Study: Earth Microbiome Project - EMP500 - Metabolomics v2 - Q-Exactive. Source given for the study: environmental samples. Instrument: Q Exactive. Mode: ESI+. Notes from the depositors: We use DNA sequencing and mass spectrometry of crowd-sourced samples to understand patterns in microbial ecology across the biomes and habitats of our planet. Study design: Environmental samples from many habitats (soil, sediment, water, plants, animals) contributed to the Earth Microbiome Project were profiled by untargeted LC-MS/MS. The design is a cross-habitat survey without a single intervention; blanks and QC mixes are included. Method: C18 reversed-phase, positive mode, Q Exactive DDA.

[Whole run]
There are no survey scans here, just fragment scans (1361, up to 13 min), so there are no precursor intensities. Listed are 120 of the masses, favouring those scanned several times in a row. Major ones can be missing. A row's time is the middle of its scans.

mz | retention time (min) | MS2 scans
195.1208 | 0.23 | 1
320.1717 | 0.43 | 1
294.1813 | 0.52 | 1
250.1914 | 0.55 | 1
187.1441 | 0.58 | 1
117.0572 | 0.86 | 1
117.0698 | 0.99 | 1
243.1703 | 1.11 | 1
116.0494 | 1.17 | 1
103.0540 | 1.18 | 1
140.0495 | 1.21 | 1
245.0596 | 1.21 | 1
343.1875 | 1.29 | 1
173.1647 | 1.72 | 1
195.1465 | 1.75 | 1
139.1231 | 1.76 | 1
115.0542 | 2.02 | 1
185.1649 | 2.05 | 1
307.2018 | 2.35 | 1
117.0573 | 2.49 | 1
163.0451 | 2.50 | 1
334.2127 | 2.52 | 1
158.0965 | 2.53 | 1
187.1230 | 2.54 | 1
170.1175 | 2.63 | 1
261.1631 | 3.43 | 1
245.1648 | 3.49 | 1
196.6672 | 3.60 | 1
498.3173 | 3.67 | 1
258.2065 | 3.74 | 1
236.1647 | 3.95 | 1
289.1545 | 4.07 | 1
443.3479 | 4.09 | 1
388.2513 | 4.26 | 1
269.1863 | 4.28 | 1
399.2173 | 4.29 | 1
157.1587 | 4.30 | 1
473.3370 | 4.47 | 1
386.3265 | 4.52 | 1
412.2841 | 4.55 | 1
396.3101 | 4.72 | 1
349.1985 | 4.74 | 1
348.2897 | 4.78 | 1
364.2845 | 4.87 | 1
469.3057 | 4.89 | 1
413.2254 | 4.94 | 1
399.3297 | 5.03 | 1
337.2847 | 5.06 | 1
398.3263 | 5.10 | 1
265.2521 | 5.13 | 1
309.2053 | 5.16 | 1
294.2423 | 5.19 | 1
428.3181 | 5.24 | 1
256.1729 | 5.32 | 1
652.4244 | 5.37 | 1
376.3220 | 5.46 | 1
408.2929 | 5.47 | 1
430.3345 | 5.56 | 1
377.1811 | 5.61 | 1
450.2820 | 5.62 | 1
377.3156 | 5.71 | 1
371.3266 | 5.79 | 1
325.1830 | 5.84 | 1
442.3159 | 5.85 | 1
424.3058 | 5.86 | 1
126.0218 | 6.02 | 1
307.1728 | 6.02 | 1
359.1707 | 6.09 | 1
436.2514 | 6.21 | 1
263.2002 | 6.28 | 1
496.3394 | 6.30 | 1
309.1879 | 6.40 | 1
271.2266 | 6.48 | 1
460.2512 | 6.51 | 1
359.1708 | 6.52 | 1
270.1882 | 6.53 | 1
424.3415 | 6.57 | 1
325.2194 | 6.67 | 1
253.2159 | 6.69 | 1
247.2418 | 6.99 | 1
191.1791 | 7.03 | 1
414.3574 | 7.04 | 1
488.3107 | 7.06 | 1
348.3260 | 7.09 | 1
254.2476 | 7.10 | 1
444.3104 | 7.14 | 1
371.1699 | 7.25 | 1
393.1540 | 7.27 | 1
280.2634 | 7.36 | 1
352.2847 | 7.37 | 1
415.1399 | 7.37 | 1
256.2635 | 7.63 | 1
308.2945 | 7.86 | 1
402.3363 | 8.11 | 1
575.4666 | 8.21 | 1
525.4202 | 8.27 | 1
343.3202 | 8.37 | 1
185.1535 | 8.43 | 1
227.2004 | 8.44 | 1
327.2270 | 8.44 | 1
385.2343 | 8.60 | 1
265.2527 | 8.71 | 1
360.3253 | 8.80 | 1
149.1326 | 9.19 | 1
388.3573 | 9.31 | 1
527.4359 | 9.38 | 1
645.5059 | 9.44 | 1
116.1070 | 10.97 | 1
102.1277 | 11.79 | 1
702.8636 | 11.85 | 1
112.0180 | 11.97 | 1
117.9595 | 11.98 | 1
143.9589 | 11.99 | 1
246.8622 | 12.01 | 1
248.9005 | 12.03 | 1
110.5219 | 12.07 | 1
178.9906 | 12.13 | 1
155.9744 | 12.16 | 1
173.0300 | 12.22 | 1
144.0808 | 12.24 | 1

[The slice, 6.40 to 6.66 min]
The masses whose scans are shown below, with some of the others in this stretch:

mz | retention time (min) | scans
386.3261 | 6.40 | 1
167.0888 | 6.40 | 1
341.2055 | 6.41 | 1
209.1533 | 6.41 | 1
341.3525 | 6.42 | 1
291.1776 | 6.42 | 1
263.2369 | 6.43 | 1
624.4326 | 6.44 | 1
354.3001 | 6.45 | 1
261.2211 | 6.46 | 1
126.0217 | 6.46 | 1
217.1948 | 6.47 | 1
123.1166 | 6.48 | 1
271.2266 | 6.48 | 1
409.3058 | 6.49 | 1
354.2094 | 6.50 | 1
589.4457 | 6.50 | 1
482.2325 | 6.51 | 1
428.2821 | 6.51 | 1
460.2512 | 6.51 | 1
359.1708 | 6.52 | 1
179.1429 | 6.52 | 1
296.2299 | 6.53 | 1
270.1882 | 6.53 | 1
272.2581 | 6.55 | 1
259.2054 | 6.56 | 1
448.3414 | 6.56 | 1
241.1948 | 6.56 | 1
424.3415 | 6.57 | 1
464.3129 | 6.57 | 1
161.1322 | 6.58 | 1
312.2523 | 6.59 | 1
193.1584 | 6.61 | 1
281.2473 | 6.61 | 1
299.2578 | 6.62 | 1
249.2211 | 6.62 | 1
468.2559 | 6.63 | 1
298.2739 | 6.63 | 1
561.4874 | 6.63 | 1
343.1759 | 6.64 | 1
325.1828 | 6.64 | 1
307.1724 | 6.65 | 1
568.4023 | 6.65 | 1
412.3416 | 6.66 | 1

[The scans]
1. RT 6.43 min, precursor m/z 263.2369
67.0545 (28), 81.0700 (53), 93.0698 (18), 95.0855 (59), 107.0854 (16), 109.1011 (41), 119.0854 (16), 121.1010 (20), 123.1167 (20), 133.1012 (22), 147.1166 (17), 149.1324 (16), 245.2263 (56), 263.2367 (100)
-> The ion is C18H31O+. Estimated probability 1.00. Likely class: Fatty Acyls.
Peak formulas, by exact mass:
- m/z 67.0545 C5H7+ (C13H24O lost)
- m/z 81.0700 C6H9+ (C12H22O lost)
- m/z 93.0698 C7H9+ (C11H22O lost)
- m/z 95.0855 C7H11+ (C11H20O lost)
- m/z 107.0854 C8H11+ (C10H20O lost)
- m/z 109.1011 C8H13+ (C10H18O lost)
- m/z 119.0854 C9H11+ (C9H20O lost)
- m/z 121.1010 C9H13+ (C9H18O lost)
- m/z 123.1167 C9H15+ (C9H16O lost)
- m/z 133.1012 C10H13+ (C8H18O lost)
- m/z 147.1166 C11H15+ (C7H16O lost)
- m/z 149.1324 C11H17+ (C7H14O lost)
- m/z 245.2263 C18H29+ (H2O lost)
- m/z 263.2367 C18H31O+ (precursor)

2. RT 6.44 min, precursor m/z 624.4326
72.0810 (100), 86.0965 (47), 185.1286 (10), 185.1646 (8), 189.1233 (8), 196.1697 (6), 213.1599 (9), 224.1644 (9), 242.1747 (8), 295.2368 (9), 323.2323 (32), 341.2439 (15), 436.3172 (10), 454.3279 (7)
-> [M+H]+ of C32H57N5O7; a weak lead is Chrysogeamide B, CCCCCCC(C)C1CC(=O)NCC(=O)NC(C(C)C)C(=O)NC(CC(C)C)C(=O)NC(C)C(=O)NC(C(C)C)C(=O)O1 or something close to it. Estimated probability 0.51. Likely class: Peptidomimetics.
Possible structures for C32H57N5O7 [M+H]+ (probability):
- 0.24 Chrysogeamide B, CCCCCCC(C)C1CC(=O)NCC(=O)NC(C(C)C)C(=O)NC(CC(C)C)C(=O)NC(C)C(=O)NC(C(C)C)C(=O)O1
- 0.10 CCCCCCCCC1CC(=O)NCC(=O)NC(C(C)C)C(=O)NC(CC(C)C)C(=O)NC(C)C(=O)NC(C(C)C)C(=O)O1 (in silico)
- 0.66 other
Peak formulas, by exact mass:
- m/z 72.0810 C4H10N+
- m/z 86.0965 C5H12N+
- m/z 185.1286 C9H17N2O2+
- m/z 185.1646 C10H21N2O+
- m/z 189.1233 C8H17N2O3+
- m/z 196.1697 C12H22NO+
- m/z 213.1599 C11H21N2O2+
- m/z 224.1644 C13H22NO2+
- m/z 242.1747 C13H24NO3+
- m/z 323.2323 C18H31N2O3+
- m/z 341.2439 C18H33N2O4+
- m/z 436.3172 C24H42N3O4+ (C8H16N2O3 lost)
- m/z 454.3279 C24H44N3O5+ (C8H14N2O2 lost)

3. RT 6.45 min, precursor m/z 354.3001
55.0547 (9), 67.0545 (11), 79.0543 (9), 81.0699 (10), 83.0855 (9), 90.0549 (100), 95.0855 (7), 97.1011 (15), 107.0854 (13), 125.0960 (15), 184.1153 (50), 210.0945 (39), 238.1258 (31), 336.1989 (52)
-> C21H40NO3+; most likely C21H39NO3 as [M+H]+. No structure assigned. Some main peaks are unassigned, so the spectrum may be mixed.

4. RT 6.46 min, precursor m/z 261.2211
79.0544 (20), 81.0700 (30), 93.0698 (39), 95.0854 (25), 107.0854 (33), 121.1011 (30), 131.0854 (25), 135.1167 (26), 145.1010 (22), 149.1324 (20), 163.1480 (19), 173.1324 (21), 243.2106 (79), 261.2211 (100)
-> A weak lead: FA 18:3, C18H30O2, [M+H-H2O]+. Estimated probability 0.54.
Peak formulas, by exact mass:
- m/z 79.0544 C6H7+ (C12H22O lost)
- m/z 81.0700 C6H9+ (C12H20O lost)
- m/z 93.0698 C7H9+ (C11H20O lost)
- m/z 95.0854 C7H11+ (C11H18O lost)
- m/z 107.0854 C8H11+ (C10H18O lost)
- m/z 121.1011 C9H13+ (C9H16O lost)
- m/z 131.0854 C10H11+ (C8H18O lost)
- m/z 135.1167 C10H15+ (C8H14O lost)
- m/z 145.1010 C11H13+ (C7H16O lost)
- m/z 149.1324 C11H17+ (C7H12O lost)
- m/z 163.1480 C12H19+ (C6H10O lost)
- m/z 173.1324 C13H17+ (C5H12O lost)
- m/z 243.2106 C18H27+ (H2O lost)
- m/z 261.2211 C18H29O+ (precursor)

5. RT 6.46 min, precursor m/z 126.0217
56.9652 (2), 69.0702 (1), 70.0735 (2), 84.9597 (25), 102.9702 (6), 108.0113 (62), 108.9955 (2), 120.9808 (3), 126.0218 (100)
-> Taurine, NCCS(=O)(=O)O or a close isomer (C2H7NO3S, [M+H]+). Estimated probability 0.93. Likely class: Organic sulfonic acids and derivatives.
Possible structures for C2H7NO3S [M+H]+ (probability):
- 0.48 Taurine, NCCS(=O)(=O)O
- 0.52 other
Peak formulas, by exact mass:
- m/z 108.0113 C2H6NO2S+ (H2O lost)
- m/z 126.0218 C2H8NO3S+ (precursor)

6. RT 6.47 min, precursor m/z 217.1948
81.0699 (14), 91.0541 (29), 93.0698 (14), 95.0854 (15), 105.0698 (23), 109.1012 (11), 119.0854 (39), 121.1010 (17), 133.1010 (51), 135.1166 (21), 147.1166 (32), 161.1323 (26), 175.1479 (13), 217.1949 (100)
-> The ion is C16H25+. Estimated probability 0.99.
Peak formulas, by exact mass:
- m/z 81.0699 C6H9+ (C10H16 lost)
- m/z 91.0541 C7H7+ (C9H18 lost)
- m/z 93.0698 C7H9+ (C9H16 lost)
- m/z 95.0854 C7H11+ (C9H14 lost)
- m/z 105.0698 C8H9+ (C8H16 lost)
- m/z 109.1012 C8H13+ (C8H12 lost)
- m/z 119.0854 C9H11+ (C7H14 lost)
- m/z 121.1010 C9H13+ (C7H12 lost)
- m/z 133.1010 C10H13+ (C6H12 lost)
- m/z 135.1166 C10H15+ (C6H10 lost)
- m/z 147.1166 C11H15+ (C5H10 lost)
- m/z 161.1323 C12H17+ (C4H8 lost)
- m/z 175.1479 C13H19+ (C3H6 lost)
- m/z 217.1949 C16H25+ (precursor)

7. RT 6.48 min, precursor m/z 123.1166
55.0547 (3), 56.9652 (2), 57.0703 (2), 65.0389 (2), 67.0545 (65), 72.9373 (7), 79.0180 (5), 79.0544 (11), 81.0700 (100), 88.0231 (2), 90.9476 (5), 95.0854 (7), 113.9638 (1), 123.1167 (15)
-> The ion is C9H15+. Possibly formed in the source. Estimated probability 1.00.
Peak formulas, by exact mass:
- m/z 67.0545 C5H7+ (C4H8 lost)
- m/z 79.0544 C6H7+ (C3H8 lost)
- m/z 81.0700 C6H9+ (C3H6 lost)
- m/z 95.0854 C7H11+ (C2H4 lost)
- m/z 123.1167 C9H15+ (precursor)

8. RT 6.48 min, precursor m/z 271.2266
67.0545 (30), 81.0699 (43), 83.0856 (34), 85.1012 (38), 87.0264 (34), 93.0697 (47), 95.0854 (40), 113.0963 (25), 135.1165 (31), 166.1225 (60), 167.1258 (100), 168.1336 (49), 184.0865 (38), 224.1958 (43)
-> Best ion formula, uncertain: C16H31O3+. Estimated probability 0.85.
Peak formulas, by exact mass:
- m/z 67.0545 C5H7+
- m/z 81.0699 C6H9+ (C10H22O3 lost)
- m/z 83.0856 C6H11+ (C10H20O3 lost)
- m/z 85.1012 C6H13+ (C10H18O3 lost)
- m/z 93.0697 C7H9+
- m/z 95.0854 C7H11+ (C9H20O3 lost)
- m/z 113.0963 C7H13O+ (C9H18O2 lost)
- m/z 135.1165 C10H15+

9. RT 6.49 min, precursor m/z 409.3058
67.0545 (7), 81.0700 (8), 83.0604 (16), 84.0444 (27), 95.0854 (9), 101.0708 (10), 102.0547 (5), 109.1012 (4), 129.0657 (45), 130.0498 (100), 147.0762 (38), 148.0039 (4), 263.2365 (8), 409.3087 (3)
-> C23H41N2O4+; most likely C23H40N2O4 as [M+H]+. No structure assigned. Estimated probability 0.93. Likely class: Carboxylic acids and derivatives.
Peak formulas, by exact mass:
- m/z 67.0545 C5H7+
- m/z 81.0700 C6H9+
- m/z 83.0604 C4H7N2+
- m/z 84.0444 C4H6NO+
- m/z 95.0854 C7H11+
- m/z 101.0708 C4H9N2O+
- m/z 102.0547 C4H8NO2+
- m/z 109.1012 C8H13+
- m/z 129.0657 C5H9N2O2+
- m/z 130.0498 C5H8NO3+
- m/z 147.0762 C5H11N2O3+
- m/z 263.2365 C18H31O+ (C5H10N2O3 lost)
- m/z 409.3087 C23H41N2O4+ (precursor)

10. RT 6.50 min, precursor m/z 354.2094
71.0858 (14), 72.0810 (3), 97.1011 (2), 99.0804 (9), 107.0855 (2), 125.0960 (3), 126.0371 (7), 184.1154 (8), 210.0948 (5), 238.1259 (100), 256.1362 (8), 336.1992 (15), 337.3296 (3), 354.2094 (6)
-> The ion is C19H32NO3S+. Estimated probability 0.98.
Peak formulas, by exact mass:
- m/z 71.0858 C5H11+
- m/z 99.0804 C6H11O+
- m/z 126.0371 C6H8NS+
- m/z 184.1154 C10H18NS+ (C9H14O3 lost)
- m/z 210.0948 C11H16NOS+ (C8H16O2 lost)
- m/z 238.1259 C13H20NOS+ (C6H12O2 lost)
- m/z 256.1362 C13H22NO2S+ (C6H10O lost)
- m/z 336.1992 C19H30NO2S+ (H2O lost)
- m/z 354.2094 C19H32NO3S+ (precursor)

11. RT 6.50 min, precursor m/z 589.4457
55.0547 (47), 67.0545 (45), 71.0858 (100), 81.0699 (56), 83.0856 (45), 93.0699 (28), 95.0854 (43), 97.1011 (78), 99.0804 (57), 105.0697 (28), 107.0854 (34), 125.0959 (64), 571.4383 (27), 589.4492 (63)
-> The ion is C36H61O6+. Estimated probability 0.97.
Peak formulas, by exact mass:
- m/z 55.0547 C4H7+
- m/z 67.0545 C5H7+
- m/z 71.0858 C5H11+
- m/z 81.0699 C6H9+
- m/z 83.0856 C6H11+
- m/z 93.0699 C7H9+
- m/z 95.0854 C7H11+
- m/z 97.1011 C7H13+
- m/z 99.0804 C6H11O+
- m/z 105.0697 C8H9+
- m/z 107.0854 C8H11+
- m/z 125.0959 C8H13O+
- m/z 589.4492 C36H61O6+ (precursor)

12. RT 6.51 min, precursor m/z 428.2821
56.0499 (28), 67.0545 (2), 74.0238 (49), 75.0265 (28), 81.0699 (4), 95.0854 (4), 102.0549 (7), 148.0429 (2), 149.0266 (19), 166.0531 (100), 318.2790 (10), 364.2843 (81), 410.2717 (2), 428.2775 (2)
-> C23H42NO4S+; most likely C23H41NO4S as [M+H]+. No structure assigned. Estimated probability 0.98. Likely class: Carboxylic acids and derivatives.
Peak formulas, by exact mass:
- m/z 56.0499 C3H6N+
- m/z 74.0238 C2H4NO2+
- m/z 75.0265 C3H7S+
- m/z 102.0549 C4H8NO2+
- m/z 149.0266 C5H9O3S+
- m/z 166.0531 C5H12NO3S+
- m/z 318.2790 C21H36NO+ (C2H6O3S lost)
- m/z 364.2843 C22H38NO3+ (CH4OS lost)

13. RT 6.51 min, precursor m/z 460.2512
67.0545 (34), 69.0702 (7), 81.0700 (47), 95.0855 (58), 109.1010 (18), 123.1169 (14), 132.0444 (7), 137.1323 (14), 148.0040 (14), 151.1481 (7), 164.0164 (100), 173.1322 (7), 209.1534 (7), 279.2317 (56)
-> Tentative formulas, best first: C26H38NO4S+ 0.71; C20H39NNaO9+ 0.15. If right, neutral C26H37NO4S, [M+H]+. If C26H38NO4S+: assigned ions: 279.2317 C18H31O2+, 209.1534 C13H21O2+, 173.1322 C13H17+, 164.0164 C8H6NOS+, 151.1481 C11H19+, 137.1323 C10H17+, 132.0444 C8H6NO+, 123.1169 C9H15+, 109.1010 C8H13+, 95.0855 C7H11+, 81.0700 C6H9+, 69.0702 C5H9+, 67.0545 C5H7+. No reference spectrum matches.

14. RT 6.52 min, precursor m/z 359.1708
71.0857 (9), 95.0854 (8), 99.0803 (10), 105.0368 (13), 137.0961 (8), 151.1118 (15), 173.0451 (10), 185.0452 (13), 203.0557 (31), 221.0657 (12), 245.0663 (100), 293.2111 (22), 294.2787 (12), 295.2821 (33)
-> Best ion formula, uncertain: C17H27O8+. This scan alone may not settle the call. Estimated probability 0.58.
Peak formulas, by exact mass:
- m/z 71.0857 C5H11+
- m/z 95.0854 C7H11+
- m/z 99.0803 C6H11O+
- m/z 137.0961 C9H13O+
- m/z 151.1118 C10H15O+
- m/z 173.0451 C7H9O5+ (C10H18O3 lost)
- m/z 185.0452 C8H9O5+ (C9H18O3 lost)
- m/z 203.0557 C8H11O6+ (C9H16O2 lost)
- m/z 221.0657 C8H13O7+ (C9H14O lost)
- m/z 245.0663 C10H13O7+ (C7H14O lost)

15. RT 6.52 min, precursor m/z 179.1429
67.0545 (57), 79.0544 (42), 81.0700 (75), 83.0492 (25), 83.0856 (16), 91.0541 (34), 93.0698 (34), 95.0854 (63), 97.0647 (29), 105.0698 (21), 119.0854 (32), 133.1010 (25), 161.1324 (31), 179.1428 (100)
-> The ion is C12H19O+. Estimated probability 1.00.
Peak formulas, by exact mass:
- m/z 67.0545 C5H7+ (C7H12O lost)
- m/z 79.0544 C6H7+ (C6H12O lost)
- m/z 81.0700 C6H9+ (C6H10O lost)
- m/z 83.0492 C5H7O+ (C7H12 lost)
- m/z 83.0856 C6H11+ (C6H8O lost)
- m/z 91.0541 C7H7+ (C5H12O lost)
- m/z 93.0698 C7H9+ (C5H10O lost)
- m/z 95.0854 C7H11+ (C5H8O lost)
- m/z 97.0647 C6H9O+ (C6H10 lost)
- m/z 105.0698 C8H9+ (C4H10O lost)
- m/z 119.0854 C9H11+ (C3H8O lost)
- m/z 133.1010 C10H13+ (C2H6O lost)
- m/z 161.1324 C12H17+ (H2O lost)
- m/z 179.1428 C12H19O+ (precursor)

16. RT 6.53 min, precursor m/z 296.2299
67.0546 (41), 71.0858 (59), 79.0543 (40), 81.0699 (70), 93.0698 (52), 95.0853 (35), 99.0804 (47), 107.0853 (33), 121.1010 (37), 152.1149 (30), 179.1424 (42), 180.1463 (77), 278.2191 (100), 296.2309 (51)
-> The ion is C18H31O3+. What was isolated is the M+1 isotope of that ion. Estimated probability 0.98.

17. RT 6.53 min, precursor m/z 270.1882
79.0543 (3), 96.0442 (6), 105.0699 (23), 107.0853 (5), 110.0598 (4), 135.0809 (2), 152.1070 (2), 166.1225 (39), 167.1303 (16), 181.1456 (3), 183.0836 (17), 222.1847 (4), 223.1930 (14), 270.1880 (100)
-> Losses from the precursor: CH4S to 222.1847. Tentative formulas, best first: C15H28NOS+ 0.83. If right, neutral C15H27NOS, [M+H]+. If C15H28NOS+: assigned product ions: 222.1847 C14H24NO+, 183.0836 C10H15OS+, 166.1225 C10H16NO+, 152.1070 C9H14NO+, 135.0809 C9H11O+, 110.0598 C6H8NO+, 107.0853 C8H11+, 105.0699 C8H9+, 96.0442 C5H6NO+, 79.0543 C6H7+. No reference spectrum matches.

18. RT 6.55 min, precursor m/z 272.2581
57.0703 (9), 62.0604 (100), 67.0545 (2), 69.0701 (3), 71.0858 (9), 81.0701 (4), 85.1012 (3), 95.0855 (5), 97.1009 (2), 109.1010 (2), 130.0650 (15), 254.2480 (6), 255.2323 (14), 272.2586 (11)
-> Fragments are those of a N-acylethanolamine. Mass fits NAE 14:0, C16H33NO2, as [M+H]+.
Peak formulas, by exact mass:
- m/z 57.0703 C4H9+
- m/z 62.0604 C2H8NO+
- m/z 71.0858 C5H11+
- m/z 95.0855 C7H11+
- m/z 254.2480 C16H32NO+ (H2O lost)
- m/z 255.2323 C16H31O2+ (NH3 lost)
- m/z 272.2586 C16H34NO2+ (precursor)

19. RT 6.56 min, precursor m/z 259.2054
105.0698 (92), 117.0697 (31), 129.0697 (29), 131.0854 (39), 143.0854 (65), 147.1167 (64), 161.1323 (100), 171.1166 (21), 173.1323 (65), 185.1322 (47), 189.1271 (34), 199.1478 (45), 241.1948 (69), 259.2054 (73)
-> The ion is C18H27O+. Estimated probability 1.00. Likely class: Fatty Acyls.
Peak formulas, by exact mass:
- m/z 105.0698 C8H9+ (C10H18O lost)
- m/z 117.0697 C9H9+ (C9H18O lost)
- m/z 129.0697 C10H9+ (C8H18O lost)
- m/z 131.0854 C10H11+ (C8H16O lost)
- m/z 143.0854 C11H11+ (C7H16O lost)
- m/z 147.1167 C11H15+ (C7H12O lost)
- m/z 161.1323 C12H17+ (C6H10O lost)
- m/z 171.1166 C13H15+ (C5H12O lost)
- m/z 173.1323 C13H17+ (C5H10O lost)
- m/z 185.1322 C14H17+ (C4H10O lost)
- m/z 189.1271 C13H17O+ (C5H10 lost)
- m/z 199.1478 C15H19+ (C3H8O lost)
- m/z 241.1948 C18H25+ (H2O lost)
- m/z 259.2054 C18H27O+ (precursor)

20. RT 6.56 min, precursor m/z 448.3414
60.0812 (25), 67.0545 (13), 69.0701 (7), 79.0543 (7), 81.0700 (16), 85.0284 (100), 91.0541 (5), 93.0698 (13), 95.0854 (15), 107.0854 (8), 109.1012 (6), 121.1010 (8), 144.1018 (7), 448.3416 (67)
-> Lipid CAR 20:4 (C27H45NO4, [M+H]+), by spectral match. (acylcarnitine).
Peak formulas, by exact mass:
- m/z 60.0812 C3H10N+
- m/z 67.0545 C5H7+
- m/z 69.0701 C5H9+
- m/z 79.0543 C6H7+
- m/z 81.0700 C6H9+
- m/z 85.0284 C4H5O2+
- m/z 91.0541 C7H7+
- m/z 93.0698 C7H9+
- m/z 95.0854 C7H11+
- m/z 107.0854 C8H11+
- m/z 109.1012 C8H13+
- m/z 121.1010 C9H13+
- m/z 144.1018 C7H14NO2+
- m/z 448.3416 C27H46NO4+ (precursor)

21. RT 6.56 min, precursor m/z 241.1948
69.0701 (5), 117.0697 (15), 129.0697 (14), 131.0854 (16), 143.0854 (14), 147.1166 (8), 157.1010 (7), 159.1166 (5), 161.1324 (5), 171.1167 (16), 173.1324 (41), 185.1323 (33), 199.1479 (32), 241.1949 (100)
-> The ion is C18H25+. Estimated probability 0.99.
Peak formulas, by exact mass:
- m/z 69.0701 C5H9+ (C13H16 lost)
- m/z 117.0697 C9H9+ (C9H16 lost)
- m/z 129.0697 C10H9+ (C8H16 lost)
- m/z 131.0854 C10H11+ (C8H14 lost)
- m/z 143.0854 C11H11+ (C7H14 lost)
- m/z 147.1166 C11H15+ (C7H10 lost)
- m/z 157.1010 C12H13+ (C6H12 lost)
- m/z 159.1166 C12H15+ (C6H10 lost)
- m/z 161.1324 C12H17+ (C6H8 lost)
- m/z 171.1167 C13H15+ (C5H10 lost)
- m/z 173.1324 C13H17+ (C5H8 lost)
- m/z 185.1323 C14H17+ (C4H8 lost)
- m/z 199.1479 C15H19+ (C3H6 lost)
- m/z 241.1949 C18H25+ (precursor)

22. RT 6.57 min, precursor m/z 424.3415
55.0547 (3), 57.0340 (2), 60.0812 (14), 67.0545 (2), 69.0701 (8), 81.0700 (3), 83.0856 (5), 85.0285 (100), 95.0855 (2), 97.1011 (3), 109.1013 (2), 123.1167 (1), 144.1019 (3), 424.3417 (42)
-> The ion is C25H46NO4+. Estimated probability 1.00. Likely class: Fatty Acyls.
Peak formulas, by exact mass:
- m/z 60.0812 C3H10N+
- m/z 69.0701 C5H9+
- m/z 83.0856 C6H11+
- m/z 85.0285 C4H5O2+
- m/z 424.3417 C25H46NO4+ (precursor)

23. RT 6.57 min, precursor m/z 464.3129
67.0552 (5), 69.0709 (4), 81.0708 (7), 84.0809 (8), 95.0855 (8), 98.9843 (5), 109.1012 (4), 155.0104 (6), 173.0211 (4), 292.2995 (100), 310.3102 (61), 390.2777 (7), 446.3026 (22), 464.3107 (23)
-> C23H47NO6P+; most likely C23H46NO6P as [M+H]+. No structure assigned. Estimated probability 0.97. Likely class: Glycerophospholipids.
Possible structures for C23H46NO6P [M+H]+ (probability):
- 0.13 CCCCCC=CCC=CCCCCCCCCNCCOP(=O)(O)OCC(O)CO (in silico)
- 0.87 other
Peak formulas, by exact mass:
- m/z 81.0708 C6H9+
- m/z 84.0809 C5H10N+
- m/z 95.0855 C7H11+
- m/z 98.9843 H4O4P+
- m/z 109.1012 C8H13+
- m/z 155.0104 C3H8O5P+
- m/z 292.2995 C20H38N+ (C3H9O6P lost)
- m/z 310.3102 C20H40NO+ (C3H7O5P lost)
- m/z 390.2777 C20H41NO4P+ (C3H6O2 lost)
- m/z 446.3026 C23H45NO5P+ (H2O lost)
- m/z 464.3107 C23H47NO6P+ (precursor)

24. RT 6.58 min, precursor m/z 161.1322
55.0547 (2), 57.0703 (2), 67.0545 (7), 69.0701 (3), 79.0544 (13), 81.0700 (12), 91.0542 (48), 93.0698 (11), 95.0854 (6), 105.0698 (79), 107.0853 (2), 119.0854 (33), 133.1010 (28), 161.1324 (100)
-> The ion is C12H17+. Estimated probability 0.99.
Peak formulas, by exact mass:
- m/z 67.0545 C5H7+ (C7H10 lost)
- m/z 79.0544 C6H7+ (C6H10 lost)
- m/z 81.0700 C6H9+ (C6H8 lost)
- m/z 91.0542 C7H7+ (C5H10 lost)
- m/z 93.0698 C7H9+ (C5H8 lost)
- m/z 95.0854 C7H11+ (C5H6 lost)
- m/z 105.0698 C8H9+ (C4H8 lost)
- m/z 119.0854 C9H11+ (C3H6 lost)
- m/z 133.1010 C10H13+ (C2H4 lost)
- m/z 161.1324 C12H17+ (precursor)

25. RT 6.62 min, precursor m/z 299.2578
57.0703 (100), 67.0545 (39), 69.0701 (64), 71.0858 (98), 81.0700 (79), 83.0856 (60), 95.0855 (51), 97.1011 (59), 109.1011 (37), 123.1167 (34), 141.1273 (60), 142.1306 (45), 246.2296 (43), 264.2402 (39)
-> C18H35O3+; most likely C18H34O3 as [M+H]+. No structure assigned. Estimated probability 0.86.
Peak formulas, by exact mass:
- m/z 57.0703 C4H9+
- m/z 67.0545 C5H7+
- m/z 69.0701 C5H9+
- m/z 71.0858 C5H11+
- m/z 81.0700 C6H9+
- m/z 83.0856 C6H11+
- m/z 95.0855 C7H11+
- m/z 97.1011 C7H13+
- m/z 109.1011 C8H13+ (C10H22O3 lost)
- m/z 123.1167 C9H15+ (C9H20O3 lost)
- m/z 141.1273 C9H17O+ (C9H18O2 lost)

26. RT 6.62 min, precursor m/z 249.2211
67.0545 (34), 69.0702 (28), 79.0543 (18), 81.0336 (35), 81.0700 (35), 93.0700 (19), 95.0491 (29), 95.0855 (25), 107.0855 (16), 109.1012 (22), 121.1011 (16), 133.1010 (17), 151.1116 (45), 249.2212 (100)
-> The ion is C17H29O+. Estimated probability 1.00.
Peak formulas, by exact mass:
- m/z 67.0545 C5H7+ (C12H22O lost)
- m/z 69.0702 C5H9+ (C12H20O lost)
- m/z 79.0543 C6H7+ (C11H22O lost)
- m/z 81.0336 C5H5O+ (C12H24 lost)
- m/z 81.0700 C6H9+ (C11H20O lost)
- m/z 93.0700 C7H9+ (C10H20O lost)
- m/z 95.0491 C6H7O+ (C11H22 lost)
- m/z 95.0855 C7H11+ (C10H18O lost)
- m/z 107.0855 C8H11+ (C9H18O lost)
- m/z 109.1012 C8H13+ (C9H16O lost)
- m/z 121.1011 C9H13+ (C8H16O lost)
- m/z 133.1010 C10H13+ (C7H16O lost)
- m/z 151.1116 C10H15O+ (C7H14 lost)
- m/z 249.2212 C17H29O+ (precursor)

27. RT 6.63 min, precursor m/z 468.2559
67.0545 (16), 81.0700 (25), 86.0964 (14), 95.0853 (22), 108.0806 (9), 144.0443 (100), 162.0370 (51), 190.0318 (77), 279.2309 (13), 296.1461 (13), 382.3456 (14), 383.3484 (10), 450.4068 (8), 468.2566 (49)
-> Tentative formulas, best first: C28H38NO3S+ 0.73; C22H39NNaO8+ 0.10. If right, neutral C28H37NO3S, [M+H]+. If C28H38NO3S+: assigned product ions: 296.1461 C19H22NS+, 279.2309 C18H31O2+, 190.0318 C10H8NOS+, 162.0370 C9H8NS+, 144.0443 C9H6NO+, 108.0806 C7H10N+, 95.0853 C7H11+, 86.0964 C5H12N+, 81.0700 C6H9+, 67.0545 C5H7+. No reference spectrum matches.

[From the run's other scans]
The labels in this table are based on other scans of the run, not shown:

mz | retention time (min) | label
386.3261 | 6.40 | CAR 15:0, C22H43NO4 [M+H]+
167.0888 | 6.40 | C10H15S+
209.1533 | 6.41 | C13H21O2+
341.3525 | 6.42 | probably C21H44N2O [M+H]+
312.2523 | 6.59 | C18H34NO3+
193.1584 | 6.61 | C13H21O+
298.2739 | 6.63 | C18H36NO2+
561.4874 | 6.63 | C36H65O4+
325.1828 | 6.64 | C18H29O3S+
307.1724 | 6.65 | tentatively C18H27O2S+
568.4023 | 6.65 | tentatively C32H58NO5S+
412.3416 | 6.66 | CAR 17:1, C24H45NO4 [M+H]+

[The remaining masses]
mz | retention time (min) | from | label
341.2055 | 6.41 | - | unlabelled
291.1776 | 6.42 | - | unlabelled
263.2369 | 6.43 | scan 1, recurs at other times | C18H31O+ (perhaps background, or a peak's tail)
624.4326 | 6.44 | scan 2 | tentatively Chrysogeamide B or an isomer, C32H57N5O7 [M+H]+
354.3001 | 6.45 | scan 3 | probably C21H39NO3 [M+H]+ (the spectrum may be mixed)
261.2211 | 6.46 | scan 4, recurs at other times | tentatively FA 18:3, C18H30O2 [M+H-H2O]+ (perhaps background, or a peak's tail)
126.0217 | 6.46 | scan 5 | Taurine or an isomer, C2H7NO3S [M+H]+
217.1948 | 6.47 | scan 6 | C16H25+
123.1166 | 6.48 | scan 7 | C9H15+
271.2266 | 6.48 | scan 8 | tentatively C16H31O3+
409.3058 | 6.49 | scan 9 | probably C23H40N2O4 [M+H]+
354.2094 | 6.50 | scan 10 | C19H32NO3S+
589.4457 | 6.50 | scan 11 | C36H61O6+
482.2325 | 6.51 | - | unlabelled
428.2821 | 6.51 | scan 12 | probably C23H41NO4S [M+H]+
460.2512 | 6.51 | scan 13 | unlabelled
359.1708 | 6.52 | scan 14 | tentatively C17H27O8+
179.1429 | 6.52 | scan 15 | C12H19O+
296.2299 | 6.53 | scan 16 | perhaps an isotope peak of C18H31O3+
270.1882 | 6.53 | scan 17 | unlabelled
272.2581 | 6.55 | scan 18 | NAE 14:0, C16H33NO2 [M+H]+
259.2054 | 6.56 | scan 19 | C18H27O+
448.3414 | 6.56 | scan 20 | putatively CAR 20:4, C27H45NO4 [M+H]+
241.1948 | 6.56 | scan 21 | C18H25+
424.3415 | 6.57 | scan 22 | C25H46NO4+
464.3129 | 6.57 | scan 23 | probably C23H46NO6P [M+H]+
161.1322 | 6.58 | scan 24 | C12H17+
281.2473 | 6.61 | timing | probably [M+H-H2O]+ of the molecule that gives 299.2578 (C18H34O3)
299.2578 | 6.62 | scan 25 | probably C18H34O3 [M+H]+
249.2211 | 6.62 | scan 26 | C17H29O+
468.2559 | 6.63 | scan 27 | unlabelled
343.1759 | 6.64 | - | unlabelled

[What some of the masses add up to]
- At 6.62 min, 2 masses probably come from one molecule, C18H34O3: 299.2578 [M+H]+ and 281.2473 [M+H-H2O]+.